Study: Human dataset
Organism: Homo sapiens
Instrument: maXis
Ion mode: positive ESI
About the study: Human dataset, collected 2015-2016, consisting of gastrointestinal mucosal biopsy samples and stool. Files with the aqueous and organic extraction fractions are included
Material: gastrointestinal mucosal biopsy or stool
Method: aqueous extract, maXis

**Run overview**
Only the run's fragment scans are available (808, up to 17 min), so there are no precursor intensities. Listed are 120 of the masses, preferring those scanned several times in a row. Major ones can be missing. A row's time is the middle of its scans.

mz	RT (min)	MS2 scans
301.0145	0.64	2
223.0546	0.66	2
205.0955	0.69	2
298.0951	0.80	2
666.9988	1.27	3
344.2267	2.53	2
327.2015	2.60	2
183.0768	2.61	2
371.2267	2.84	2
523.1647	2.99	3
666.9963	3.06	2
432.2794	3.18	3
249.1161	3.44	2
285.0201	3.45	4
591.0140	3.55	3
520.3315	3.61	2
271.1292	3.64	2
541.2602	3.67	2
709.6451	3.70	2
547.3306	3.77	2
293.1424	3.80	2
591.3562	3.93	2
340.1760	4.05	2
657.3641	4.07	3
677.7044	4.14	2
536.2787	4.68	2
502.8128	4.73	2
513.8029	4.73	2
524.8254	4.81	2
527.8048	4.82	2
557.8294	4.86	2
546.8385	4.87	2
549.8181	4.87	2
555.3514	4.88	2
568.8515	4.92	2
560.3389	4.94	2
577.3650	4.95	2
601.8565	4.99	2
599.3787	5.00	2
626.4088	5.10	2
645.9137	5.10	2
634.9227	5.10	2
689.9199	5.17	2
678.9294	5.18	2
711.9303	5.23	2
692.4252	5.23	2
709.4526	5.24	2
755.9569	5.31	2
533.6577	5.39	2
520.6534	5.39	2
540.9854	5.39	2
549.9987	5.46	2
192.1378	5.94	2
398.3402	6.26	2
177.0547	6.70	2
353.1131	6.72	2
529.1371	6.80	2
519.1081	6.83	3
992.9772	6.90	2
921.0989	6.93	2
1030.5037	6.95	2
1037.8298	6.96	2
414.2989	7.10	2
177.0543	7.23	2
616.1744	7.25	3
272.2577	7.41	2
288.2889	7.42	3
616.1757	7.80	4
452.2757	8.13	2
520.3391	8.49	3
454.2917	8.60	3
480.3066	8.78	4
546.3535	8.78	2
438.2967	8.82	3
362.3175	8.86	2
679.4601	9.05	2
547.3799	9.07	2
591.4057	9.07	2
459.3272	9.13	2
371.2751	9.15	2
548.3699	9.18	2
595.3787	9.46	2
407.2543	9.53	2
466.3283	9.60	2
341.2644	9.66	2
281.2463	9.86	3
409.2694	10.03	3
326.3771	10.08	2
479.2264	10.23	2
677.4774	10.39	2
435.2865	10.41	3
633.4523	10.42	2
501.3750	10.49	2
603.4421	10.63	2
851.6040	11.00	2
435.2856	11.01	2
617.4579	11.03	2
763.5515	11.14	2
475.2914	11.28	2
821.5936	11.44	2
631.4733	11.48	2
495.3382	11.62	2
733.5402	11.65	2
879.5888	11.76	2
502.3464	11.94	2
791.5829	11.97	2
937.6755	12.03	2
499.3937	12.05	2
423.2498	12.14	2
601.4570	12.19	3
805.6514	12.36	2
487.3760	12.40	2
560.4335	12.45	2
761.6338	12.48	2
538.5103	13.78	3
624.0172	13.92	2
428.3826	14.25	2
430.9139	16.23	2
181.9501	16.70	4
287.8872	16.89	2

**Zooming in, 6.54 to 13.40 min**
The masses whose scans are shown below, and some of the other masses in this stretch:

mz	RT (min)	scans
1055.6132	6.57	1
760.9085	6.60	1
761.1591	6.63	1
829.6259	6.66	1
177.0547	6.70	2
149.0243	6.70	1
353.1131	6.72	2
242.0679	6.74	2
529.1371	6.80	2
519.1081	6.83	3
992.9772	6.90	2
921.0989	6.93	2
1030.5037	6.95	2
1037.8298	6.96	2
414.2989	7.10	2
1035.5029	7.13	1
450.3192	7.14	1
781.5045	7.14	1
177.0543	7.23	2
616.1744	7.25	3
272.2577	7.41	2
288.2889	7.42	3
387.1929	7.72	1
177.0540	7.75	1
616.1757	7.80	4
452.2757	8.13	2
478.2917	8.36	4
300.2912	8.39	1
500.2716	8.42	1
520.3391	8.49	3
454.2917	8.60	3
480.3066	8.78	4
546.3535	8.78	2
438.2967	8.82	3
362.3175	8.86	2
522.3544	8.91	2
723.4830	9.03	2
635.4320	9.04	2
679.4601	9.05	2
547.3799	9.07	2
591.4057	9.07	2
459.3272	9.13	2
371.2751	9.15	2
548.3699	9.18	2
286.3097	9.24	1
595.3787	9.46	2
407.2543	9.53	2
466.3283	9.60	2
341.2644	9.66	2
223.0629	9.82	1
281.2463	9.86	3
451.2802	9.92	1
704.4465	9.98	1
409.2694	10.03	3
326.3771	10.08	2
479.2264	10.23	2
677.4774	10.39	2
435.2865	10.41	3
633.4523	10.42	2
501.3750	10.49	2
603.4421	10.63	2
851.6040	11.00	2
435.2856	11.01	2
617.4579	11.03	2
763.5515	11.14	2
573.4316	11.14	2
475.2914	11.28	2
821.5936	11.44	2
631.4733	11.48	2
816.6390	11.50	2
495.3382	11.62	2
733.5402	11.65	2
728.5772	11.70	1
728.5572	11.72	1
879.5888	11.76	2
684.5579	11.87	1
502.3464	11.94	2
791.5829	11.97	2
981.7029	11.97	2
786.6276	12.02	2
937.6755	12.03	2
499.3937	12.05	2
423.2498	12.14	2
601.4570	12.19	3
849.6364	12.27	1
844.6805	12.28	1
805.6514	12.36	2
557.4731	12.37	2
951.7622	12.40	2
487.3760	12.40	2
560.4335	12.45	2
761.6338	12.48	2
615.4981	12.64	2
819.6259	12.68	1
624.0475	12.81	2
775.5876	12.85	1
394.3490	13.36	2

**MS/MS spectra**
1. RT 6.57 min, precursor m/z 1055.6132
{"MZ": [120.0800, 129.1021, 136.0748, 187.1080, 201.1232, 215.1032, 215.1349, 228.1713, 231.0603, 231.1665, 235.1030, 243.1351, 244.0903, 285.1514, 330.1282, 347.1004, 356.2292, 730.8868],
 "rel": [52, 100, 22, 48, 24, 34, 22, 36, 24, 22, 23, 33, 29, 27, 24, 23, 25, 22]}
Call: Tentative composition C54H93N2O14P2+. This ion alone may not settle the call. (p = 0.54).
Assigned peaks:
201.1232 = C9H17N2O3+
187.1080 = C8H15N2O3+
136.0748 = C8H10NO+
129.1021 = C6H13N2O+
120.0800 = C8H10N+

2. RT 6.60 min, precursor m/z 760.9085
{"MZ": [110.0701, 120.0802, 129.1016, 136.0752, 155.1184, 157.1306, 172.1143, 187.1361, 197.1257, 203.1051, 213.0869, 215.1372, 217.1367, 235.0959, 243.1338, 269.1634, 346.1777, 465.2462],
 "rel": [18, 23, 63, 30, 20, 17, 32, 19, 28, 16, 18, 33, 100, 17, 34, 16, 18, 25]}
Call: Fragments with one fitting formula: 155.1184 C8H15N2O+, 120.0802 C8H10N+.

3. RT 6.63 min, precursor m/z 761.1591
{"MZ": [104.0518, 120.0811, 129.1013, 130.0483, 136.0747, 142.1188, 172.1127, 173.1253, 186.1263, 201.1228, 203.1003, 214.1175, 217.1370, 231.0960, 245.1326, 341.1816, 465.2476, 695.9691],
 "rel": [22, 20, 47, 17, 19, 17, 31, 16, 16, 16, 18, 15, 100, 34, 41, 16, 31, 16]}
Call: Fragments with one fitting formula: 172.1127 C12H14N+, 120.0811 C8H10N+.

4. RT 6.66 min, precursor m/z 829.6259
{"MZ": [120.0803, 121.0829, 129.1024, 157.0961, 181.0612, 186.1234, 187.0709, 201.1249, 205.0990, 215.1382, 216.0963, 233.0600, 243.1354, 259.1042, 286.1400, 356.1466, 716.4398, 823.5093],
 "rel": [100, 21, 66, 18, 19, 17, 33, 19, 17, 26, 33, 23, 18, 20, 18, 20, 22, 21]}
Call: Fragments with one fitting formula: 120.0803 C8H10N+.

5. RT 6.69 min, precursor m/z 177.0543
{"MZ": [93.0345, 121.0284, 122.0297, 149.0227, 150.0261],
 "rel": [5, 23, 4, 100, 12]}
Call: [M+H-H2O]+ of C10H10O4; a weak lead is Monoethyl phthalate, CCOC(=O)c1ccccc1C(=O)O or something close to it. (p = 0.59). Class: Benzene and substituted derivatives.
Possible structures for C10H10O4 [M+H-H2O]+ (probability):
Monoethyl phthalate, CCOC(=O)c1ccccc1C(=O)O (0.34)
other (0.66)
Assigned peaks:
149.0227 = C8H5O3+ (C2H4 lost)
121.0284 = C7H5O2+ (C3H4O lost)
93.0345 = C6H5O+ (C4H4O2 lost)

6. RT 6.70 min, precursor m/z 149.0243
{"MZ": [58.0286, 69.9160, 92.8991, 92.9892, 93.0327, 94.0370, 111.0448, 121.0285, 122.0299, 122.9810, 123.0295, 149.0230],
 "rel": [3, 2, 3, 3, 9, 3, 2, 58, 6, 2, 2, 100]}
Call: Tentative composition C8H5O3+. A better scan would help confirm this. (p = 0.73).
Assigned peaks:
149.0230 = precursor
121.0285 = C7H5O2+ (CO lost)
93.0327 = C6H5O+ (C2O2 lost)

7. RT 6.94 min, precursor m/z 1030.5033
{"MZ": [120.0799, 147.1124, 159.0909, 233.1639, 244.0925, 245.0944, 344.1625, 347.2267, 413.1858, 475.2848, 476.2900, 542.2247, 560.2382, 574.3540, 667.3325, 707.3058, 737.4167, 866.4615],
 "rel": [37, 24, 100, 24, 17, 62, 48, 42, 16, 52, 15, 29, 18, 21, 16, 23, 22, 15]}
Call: Fragments with one fitting formula: 159.0909 C10H11N2+.

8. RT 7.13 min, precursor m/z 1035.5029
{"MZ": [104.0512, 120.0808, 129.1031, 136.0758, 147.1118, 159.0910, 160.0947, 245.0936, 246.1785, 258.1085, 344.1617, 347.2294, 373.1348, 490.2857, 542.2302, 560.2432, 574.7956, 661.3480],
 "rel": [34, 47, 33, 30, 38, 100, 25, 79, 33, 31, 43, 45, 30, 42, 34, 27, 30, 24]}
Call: Fragments with one fitting formula: 147.1118 C6H15N2O2+, 129.1031 C6H13N2O+, 120.0808 C8H10N+.

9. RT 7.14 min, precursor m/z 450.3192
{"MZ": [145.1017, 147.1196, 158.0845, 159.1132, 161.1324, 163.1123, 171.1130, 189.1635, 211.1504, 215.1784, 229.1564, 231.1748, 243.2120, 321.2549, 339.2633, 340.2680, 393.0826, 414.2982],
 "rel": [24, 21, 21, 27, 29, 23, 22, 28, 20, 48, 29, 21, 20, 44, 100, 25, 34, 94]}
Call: Composition C26H44NO5+; not identified further. (p = 1.00). Class: Steroids and steroid derivatives.
Assigned peaks:
414.2982 = C26H40NO3+ (2 H2O lost)
321.2549 = C24H33+
243.2120 = C18H27+
231.1748 = C16H23O+
229.1564 = C16H21O+
215.1784 = C16H23+
189.1635 = C14H21+
163.1123 = C11H15O+
161.1324 = C12H17+
145.1017 = C11H13+

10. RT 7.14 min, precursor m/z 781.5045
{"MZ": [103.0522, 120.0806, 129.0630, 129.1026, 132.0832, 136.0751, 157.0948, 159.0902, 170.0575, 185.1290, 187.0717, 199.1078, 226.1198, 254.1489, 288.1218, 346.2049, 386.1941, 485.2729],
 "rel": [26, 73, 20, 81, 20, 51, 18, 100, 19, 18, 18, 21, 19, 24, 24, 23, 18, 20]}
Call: Fragments with one fitting formula: 120.0806 C8H10N+.

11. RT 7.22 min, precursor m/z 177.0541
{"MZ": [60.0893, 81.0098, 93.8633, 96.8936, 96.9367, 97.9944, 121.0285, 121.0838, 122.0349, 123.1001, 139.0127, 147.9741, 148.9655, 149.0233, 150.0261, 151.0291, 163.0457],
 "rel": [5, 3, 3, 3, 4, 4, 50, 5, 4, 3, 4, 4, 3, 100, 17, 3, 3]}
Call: Composition C10H9O3+; not identified further. A better scan would help confirm this. (p = 0.98).
Possible structures for C10H10O4 [M+H-H2O]+ (probability):
Monoethyl phthalate, CCOC(=O)c1ccccc1C(=O)O (0.32)
other (0.68)
Assigned peaks:
149.0233 = C8H5O3+ (C2H4 lost)
121.0285 = C7H5O2+ (C3H4O lost)

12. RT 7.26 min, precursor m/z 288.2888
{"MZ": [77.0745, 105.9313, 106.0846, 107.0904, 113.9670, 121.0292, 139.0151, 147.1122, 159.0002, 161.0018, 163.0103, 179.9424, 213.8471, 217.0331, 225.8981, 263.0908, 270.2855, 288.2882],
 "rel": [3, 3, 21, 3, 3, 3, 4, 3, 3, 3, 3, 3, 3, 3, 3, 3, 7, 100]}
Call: Tentative composition C17H38NO2+.

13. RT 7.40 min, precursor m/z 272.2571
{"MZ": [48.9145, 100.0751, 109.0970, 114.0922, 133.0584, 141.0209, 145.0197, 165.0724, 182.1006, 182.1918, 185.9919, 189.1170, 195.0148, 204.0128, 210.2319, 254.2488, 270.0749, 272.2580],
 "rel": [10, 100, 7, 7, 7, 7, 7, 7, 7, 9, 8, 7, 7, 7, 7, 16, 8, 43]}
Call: Likely formula C16H33NO2 ([M+H]+, ion C16H34NO2+). (p = 0.90).
Assigned peaks:
272.2580 = precursor
254.2488 = C16H32NO+ (H2O lost)
114.0922 = C6H12NO+
100.0751 = C5H10NO+

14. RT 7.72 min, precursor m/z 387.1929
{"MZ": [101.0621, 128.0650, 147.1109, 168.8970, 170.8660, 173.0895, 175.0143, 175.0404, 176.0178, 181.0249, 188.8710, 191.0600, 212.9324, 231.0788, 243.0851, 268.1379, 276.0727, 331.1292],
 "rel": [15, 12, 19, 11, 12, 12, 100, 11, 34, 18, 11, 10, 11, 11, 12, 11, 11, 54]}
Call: Tentative composition C21H27N2O5+. A better scan would help confirm this. (p = 0.77).
Assigned peaks:
331.1292 = C17H19N2O5+ (C4H8 lost)
191.0600 = C13H7N2+
181.0249 = C7H5N2O4+

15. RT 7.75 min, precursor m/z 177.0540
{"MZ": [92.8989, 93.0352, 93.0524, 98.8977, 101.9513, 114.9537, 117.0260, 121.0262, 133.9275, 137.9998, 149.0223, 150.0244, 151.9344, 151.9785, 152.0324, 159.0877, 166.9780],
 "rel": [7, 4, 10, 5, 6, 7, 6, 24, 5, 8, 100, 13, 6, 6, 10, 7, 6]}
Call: Tentatively Monoethyl phthalate, CCOC(=O)c1ccccc1C(=O)O (C10H10O4, [M+H-H2O]+). (p = 0.56). Class: Benzene and substituted derivatives. A better scan would help confirm this.
Possible structures for C10H10O4 [M+H-H2O]+ (probability):
Monoethyl phthalate, CCOC(=O)c1ccccc1C(=O)O (0.56)
other (0.44)
Assigned peaks:
149.0223 = C8H5O3+ (C2H4 lost)

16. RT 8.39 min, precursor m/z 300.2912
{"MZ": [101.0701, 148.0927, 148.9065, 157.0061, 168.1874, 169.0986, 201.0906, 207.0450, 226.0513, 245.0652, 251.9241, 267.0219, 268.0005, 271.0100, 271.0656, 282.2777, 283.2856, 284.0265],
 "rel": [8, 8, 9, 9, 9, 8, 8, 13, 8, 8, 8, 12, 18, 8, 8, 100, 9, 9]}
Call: Tentative composition C18H38NO2+. (p = 0.66).
Assigned peaks:
282.2777 = C18H36NO+ (H2O lost)

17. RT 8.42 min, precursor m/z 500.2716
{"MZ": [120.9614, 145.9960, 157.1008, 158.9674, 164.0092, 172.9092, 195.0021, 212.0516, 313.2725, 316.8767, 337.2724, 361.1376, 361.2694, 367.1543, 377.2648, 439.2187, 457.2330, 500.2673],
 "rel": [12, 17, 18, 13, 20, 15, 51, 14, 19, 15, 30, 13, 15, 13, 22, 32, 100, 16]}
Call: Likely the lipid LPE 18:2 (C23H44NO7P, [M+Na]+). (p = 0.74).
Assigned peaks:
457.2330 = C21H39NaO7P+ (C2H5N lost)
439.2187 = C21H37NaO6P+ (C2H7NO lost)
377.2648 = C21H38NaO4+
361.2694 = C21H38NaO3+
313.2725 = C19H37O3+
195.0021 = C3H9NaO6P+
157.1008 = C12H13+
145.9960 = C2H6NNaO3P+

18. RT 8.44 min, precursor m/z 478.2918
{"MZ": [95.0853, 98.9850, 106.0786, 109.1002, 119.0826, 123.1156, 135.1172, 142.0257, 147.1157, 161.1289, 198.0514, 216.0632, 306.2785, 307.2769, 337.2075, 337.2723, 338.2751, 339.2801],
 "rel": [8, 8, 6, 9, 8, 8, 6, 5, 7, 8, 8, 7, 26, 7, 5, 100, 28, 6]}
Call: Comes out with scan 17, and the two masses fit one molecule, C23H44NO7P, as [M+Na]+ there and [M+H]+ here. Lipid: LPE 18:2 (C23H44NO7P, [M+H]+).
Assigned peaks:
337.2723 = C21H37O3+
306.2785 = C20H36NO+
198.0514 = C5H13NO5P+
147.1157 = C11H15+
142.0257 = C2H9NO4P+
135.1172 = C10H15+
123.1156 = C9H15+
109.1002 = C8H13+
98.9850 = H4O4P+
95.0853 = C7H11+

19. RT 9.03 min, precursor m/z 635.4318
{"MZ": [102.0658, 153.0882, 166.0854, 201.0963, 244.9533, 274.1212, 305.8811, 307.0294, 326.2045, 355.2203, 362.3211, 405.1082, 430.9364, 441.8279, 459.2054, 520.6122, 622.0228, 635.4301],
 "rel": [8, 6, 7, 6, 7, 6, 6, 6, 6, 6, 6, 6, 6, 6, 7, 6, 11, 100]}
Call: Tentative composition C31H64NaO11+. This ion alone may not settle the call.

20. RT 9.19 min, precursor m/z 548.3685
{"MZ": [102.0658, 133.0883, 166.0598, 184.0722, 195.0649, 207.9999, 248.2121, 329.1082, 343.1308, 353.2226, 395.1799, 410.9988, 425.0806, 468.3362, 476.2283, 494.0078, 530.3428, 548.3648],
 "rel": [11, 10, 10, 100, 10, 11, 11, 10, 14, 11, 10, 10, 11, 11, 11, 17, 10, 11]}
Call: Tentative composition C28H55NO7P+. (p = 0.80).
Assigned peaks:
548.3648 = precursor
207.9999 = C5H7NO6P+
195.0649 = C10H11O4+
184.0722 = C5H15NO4P+

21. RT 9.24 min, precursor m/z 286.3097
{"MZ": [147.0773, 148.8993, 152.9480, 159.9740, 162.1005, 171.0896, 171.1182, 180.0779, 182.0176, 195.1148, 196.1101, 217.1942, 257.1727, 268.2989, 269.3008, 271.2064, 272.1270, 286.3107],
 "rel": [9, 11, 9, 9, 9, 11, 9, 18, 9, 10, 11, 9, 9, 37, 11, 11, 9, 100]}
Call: Tentative composition C18H40NO+.

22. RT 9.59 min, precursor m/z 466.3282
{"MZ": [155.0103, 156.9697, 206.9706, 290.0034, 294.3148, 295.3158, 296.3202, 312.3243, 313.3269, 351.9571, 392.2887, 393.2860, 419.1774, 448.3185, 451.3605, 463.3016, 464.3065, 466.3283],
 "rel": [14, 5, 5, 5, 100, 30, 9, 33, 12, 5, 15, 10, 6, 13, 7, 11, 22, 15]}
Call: Likely the lipid LPE O-18:1 (C23H48NO6P, [M+H]+). (p = 0.74).
Assigned peaks:
466.3283 = precursor
448.3185 = C23H47NO5P+ (H2O lost)
392.2887 = C20H43NO4P+ (C3H6O2 lost)
312.3243 = C20H42NO+
294.3148 = C20H40N+
155.0103 = C3H8O5P+

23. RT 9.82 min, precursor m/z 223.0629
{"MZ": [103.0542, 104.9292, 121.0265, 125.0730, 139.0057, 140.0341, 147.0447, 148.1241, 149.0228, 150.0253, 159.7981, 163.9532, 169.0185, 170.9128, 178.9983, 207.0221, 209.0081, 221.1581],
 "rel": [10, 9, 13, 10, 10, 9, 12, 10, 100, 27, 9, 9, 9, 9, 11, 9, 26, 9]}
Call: Fragments with one fitting formula: 103.0542 C8H7+.

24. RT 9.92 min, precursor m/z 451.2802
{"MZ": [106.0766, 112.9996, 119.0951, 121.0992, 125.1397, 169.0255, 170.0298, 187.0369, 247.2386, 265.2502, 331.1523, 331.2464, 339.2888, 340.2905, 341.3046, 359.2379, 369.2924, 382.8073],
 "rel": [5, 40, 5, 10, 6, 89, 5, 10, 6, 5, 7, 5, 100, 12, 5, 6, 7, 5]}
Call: [M+H]+ of C22H43O7P; a weak lead is CCCCCCCCC=CCCCCCCCC(=O)OCC(O)COP(=O)(O)OC or something close to it. (p = 0.51). Class: Glycerophospholipids.
Assigned peaks:
341.3046 = C21H41O3+
339.2888 = C21H39O3+
265.2502 = C18H33O+
169.0255 = C4H10O5P+
112.9996 = CH6O4P+

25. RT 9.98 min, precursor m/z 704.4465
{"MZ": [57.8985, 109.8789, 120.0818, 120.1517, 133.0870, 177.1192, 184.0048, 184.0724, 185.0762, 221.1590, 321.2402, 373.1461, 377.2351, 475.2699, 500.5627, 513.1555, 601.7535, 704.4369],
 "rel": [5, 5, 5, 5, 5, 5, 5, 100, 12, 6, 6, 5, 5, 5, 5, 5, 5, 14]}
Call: A weak lead: PC 28:3;O2, C36H66NO10P, [M+H]+. A better scan would help confirm this. (p = 0.69).
Assigned peaks:
321.2402 = C20H33O3+
184.0724 = C5H15NO4P+

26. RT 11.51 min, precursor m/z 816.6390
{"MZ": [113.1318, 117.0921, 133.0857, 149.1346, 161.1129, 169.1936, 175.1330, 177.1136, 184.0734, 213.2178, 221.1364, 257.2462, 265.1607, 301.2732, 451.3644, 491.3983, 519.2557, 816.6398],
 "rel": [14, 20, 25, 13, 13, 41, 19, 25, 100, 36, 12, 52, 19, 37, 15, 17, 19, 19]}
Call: A weak lead: PC 38:1, C46H90NO8P, [M+H]+. A better scan would help confirm this. (p = 0.68).
Assigned peaks:
816.6398 = precursor
301.2732 = C18H37O3+
257.2462 = C16H33O2+
184.0734 = C5H15NO4P+
175.1330 = C9H19O3+
169.1936 = C12H25+
113.1318 = C8H17+

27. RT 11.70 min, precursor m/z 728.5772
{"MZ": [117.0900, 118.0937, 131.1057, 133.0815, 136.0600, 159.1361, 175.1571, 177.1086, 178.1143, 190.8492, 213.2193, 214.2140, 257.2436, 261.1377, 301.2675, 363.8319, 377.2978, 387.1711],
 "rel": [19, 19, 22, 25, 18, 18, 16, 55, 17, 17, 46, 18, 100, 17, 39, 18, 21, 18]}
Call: Unassigned.

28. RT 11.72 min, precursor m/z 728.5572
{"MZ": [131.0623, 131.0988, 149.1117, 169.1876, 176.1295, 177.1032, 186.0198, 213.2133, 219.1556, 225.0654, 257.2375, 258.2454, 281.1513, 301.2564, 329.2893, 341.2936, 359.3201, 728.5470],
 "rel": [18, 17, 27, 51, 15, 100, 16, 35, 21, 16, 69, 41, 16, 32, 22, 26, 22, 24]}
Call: Composition C41H79NO7P+; not identified further. A better scan would help confirm this.

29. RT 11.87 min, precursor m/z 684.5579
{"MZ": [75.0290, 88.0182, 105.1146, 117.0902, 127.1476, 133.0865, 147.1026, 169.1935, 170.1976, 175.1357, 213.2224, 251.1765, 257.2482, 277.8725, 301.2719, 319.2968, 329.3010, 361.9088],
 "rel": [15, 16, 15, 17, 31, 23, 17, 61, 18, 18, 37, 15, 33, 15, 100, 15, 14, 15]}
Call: Fragments with one fitting formula: 169.1935 C12H25+, 127.1476 C9H19+, 105.1146 C3H13N4+.

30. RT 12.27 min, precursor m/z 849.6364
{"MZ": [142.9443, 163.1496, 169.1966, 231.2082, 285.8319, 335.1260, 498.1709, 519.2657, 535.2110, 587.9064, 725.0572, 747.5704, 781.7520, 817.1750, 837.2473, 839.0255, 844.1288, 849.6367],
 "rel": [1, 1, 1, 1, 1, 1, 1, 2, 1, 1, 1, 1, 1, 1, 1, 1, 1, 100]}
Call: Tentative composition C45H90N2O10P+. This ion alone may not settle the call.

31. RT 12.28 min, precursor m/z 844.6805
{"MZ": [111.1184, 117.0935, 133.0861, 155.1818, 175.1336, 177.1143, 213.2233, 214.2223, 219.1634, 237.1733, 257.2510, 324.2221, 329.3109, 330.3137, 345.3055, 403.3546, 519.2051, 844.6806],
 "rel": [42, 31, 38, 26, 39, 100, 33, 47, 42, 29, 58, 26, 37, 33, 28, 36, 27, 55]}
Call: Tentative composition C48H95NO8P+. A better scan would help confirm this.

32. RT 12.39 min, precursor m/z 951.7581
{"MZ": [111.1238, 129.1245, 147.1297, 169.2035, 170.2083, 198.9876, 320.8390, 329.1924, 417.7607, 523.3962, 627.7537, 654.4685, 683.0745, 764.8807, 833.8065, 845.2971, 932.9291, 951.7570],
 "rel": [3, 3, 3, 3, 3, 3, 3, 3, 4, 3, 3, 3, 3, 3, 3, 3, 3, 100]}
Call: Tentative composition C55H104N2O8P+. A better scan would help confirm this.

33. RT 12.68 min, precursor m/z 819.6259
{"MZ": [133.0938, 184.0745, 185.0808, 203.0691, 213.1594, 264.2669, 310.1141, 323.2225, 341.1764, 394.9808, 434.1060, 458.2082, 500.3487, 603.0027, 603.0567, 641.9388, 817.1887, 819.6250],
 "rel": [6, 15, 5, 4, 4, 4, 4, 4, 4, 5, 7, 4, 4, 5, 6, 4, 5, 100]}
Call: Tentative composition C44H88N2O9P+. A better scan would help confirm this.

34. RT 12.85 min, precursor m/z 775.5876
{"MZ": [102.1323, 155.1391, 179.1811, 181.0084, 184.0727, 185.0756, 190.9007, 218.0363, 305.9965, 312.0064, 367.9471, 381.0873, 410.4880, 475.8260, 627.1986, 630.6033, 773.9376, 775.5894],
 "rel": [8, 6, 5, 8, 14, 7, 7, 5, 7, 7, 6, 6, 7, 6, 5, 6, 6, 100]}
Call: Tentative composition C42H84N2O8P+. A better scan would help confirm this.

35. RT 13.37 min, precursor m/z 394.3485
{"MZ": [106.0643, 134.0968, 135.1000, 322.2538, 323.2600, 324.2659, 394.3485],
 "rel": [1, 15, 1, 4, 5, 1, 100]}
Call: Tentatively DODPA, CC(C)(C)CC(C)(C)c1ccc(Nc2ccc(C(C)(C)CC(C)(C)C)cc2)cc1 (C28H43N, [M+H]+). (p = 0.57).
Possible structures for C28H43N [M+H]+ (probability):
DODPA, CC(C)(C)CC(C)(C)c1ccc(Nc2ccc(C(C)(C)CC(C)(C)C)cc2)cc1 (0.57)
CCCCCC(C)(C)c1ccc(Nc2ccc(C(C)(C)CCCCC)cc2)cc1 (0.12)
CCC(C)(C)C(C)(C)c1ccc(Nc2ccc(C(C)(C)C(C)(C)CC)cc2)cc1 (0.04)
other (0.27)
Assigned peaks:
394.3485 = precursor
322.2538 = C23H32N+ (C5H12 lost)
134.0968 = C9H12N+
106.0643 = C7H8N+

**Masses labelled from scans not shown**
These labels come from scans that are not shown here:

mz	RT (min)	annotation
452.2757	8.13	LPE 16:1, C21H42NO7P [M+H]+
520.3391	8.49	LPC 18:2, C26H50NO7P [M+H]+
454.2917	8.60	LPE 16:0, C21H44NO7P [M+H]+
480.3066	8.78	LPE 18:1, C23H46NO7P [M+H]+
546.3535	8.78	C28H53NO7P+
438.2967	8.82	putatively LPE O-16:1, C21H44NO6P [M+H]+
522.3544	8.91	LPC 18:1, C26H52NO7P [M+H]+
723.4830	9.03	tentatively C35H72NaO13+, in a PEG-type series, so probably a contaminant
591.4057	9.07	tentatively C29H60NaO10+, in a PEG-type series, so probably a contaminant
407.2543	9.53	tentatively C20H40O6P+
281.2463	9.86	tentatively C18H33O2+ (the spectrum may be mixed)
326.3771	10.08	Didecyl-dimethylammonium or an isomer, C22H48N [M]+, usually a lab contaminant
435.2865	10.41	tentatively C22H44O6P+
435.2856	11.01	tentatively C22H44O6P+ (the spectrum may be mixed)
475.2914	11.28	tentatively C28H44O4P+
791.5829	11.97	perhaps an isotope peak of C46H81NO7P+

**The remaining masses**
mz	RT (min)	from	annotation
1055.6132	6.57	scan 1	tentatively C54H93N2O14P2+
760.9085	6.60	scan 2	unknown
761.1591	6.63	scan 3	unknown
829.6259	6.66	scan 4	unknown
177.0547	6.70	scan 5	tentatively Monoethyl phthalate or an isomer, C10H10O4 [M+H-H2O]+, usually a lab contaminant
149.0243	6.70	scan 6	tentatively C8H5O3+
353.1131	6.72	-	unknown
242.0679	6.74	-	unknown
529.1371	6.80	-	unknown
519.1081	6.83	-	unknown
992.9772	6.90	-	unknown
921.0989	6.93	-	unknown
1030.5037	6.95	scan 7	unknown
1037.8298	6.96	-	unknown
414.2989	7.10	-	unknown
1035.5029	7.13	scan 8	unknown
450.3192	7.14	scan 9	C26H44NO5+
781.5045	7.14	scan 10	unknown
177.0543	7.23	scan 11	probably C10H9O3+
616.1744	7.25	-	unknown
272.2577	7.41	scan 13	probably C16H33NO2 [M+H]+
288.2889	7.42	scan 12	tentatively C17H38NO2+
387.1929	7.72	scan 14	tentatively C21H27N2O5+
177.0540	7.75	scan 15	tentatively Monoethyl phthalate, C10H10O4 [M+H-H2O]+, usually a lab contaminant
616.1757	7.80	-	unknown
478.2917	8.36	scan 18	LPE 18:2, C23H44NO7P [M+H]+
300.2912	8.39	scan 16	tentatively C18H38NO2+
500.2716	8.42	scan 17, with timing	probably [M+Na]+ of the molecule that gives 478.2917 (LPE 18:2)
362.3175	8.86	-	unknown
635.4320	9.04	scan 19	tentatively C31H64NaO11+, in a PEG-type series, so probably a contaminant
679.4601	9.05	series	probably a PEG-type polymer or detergent, in a series 44.026 Da apart in neutral mass
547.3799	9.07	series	probably a PEG-type polymer or detergent, in a series 44.026 Da apart in neutral mass
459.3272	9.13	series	probably a PEG-type polymer or detergent, in a series 44.026 Da apart in neutral mass
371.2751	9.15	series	probably a PEG-type polymer or detergent, in a series 44.026 Da apart in neutral mass
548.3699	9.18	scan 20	tentatively C28H55NO7P+
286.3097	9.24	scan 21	tentatively C18H40NO+
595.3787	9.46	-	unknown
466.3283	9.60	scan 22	likely LPE O-18:1, C23H48NO6P [M+H]+
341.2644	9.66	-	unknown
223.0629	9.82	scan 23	unknown
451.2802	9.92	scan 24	tentatively CCCCCCCCC=CCCCCCCCC(=O)OCC(O)COP(=O)(O)OC or an isomer, C22H43O7P [M+H]+
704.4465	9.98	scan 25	tentatively PC 28:3;O2, C36H66NO10P [M+H]+
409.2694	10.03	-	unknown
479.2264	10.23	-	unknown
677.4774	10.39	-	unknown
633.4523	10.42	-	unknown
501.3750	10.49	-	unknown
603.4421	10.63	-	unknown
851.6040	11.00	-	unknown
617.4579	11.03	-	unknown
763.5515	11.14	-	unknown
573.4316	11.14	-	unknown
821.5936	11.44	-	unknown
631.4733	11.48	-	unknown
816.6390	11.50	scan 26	tentatively PC 38:1, C46H90NO8P [M+H]+
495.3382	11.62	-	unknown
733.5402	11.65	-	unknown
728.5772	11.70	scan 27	unknown
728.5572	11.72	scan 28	probably C41H79NO7P+
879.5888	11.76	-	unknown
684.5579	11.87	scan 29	unknown
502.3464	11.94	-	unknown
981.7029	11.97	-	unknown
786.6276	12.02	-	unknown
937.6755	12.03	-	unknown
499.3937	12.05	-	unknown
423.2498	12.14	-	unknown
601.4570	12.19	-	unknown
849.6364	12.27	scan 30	tentatively C45H90N2O10P+
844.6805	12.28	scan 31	tentatively C48H95NO8P+
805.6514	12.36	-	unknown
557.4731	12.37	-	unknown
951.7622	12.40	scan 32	tentatively C55H104N2O8P+
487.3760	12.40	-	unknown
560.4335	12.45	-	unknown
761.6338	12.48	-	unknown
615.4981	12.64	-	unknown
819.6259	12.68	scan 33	tentatively C44H88N2O9P+
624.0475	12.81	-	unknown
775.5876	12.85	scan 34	tentatively C42H84N2O8P+
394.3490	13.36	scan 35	tentatively DODPA, C28H43N [M+H]+, usually a lab contaminant

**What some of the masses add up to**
- At 8.36 min, 2 masses probably come from one molecule, LPE 18:2 (C23H44NO7P): 478.2917 [M+H]+ and 500.2716 [M+Na]+.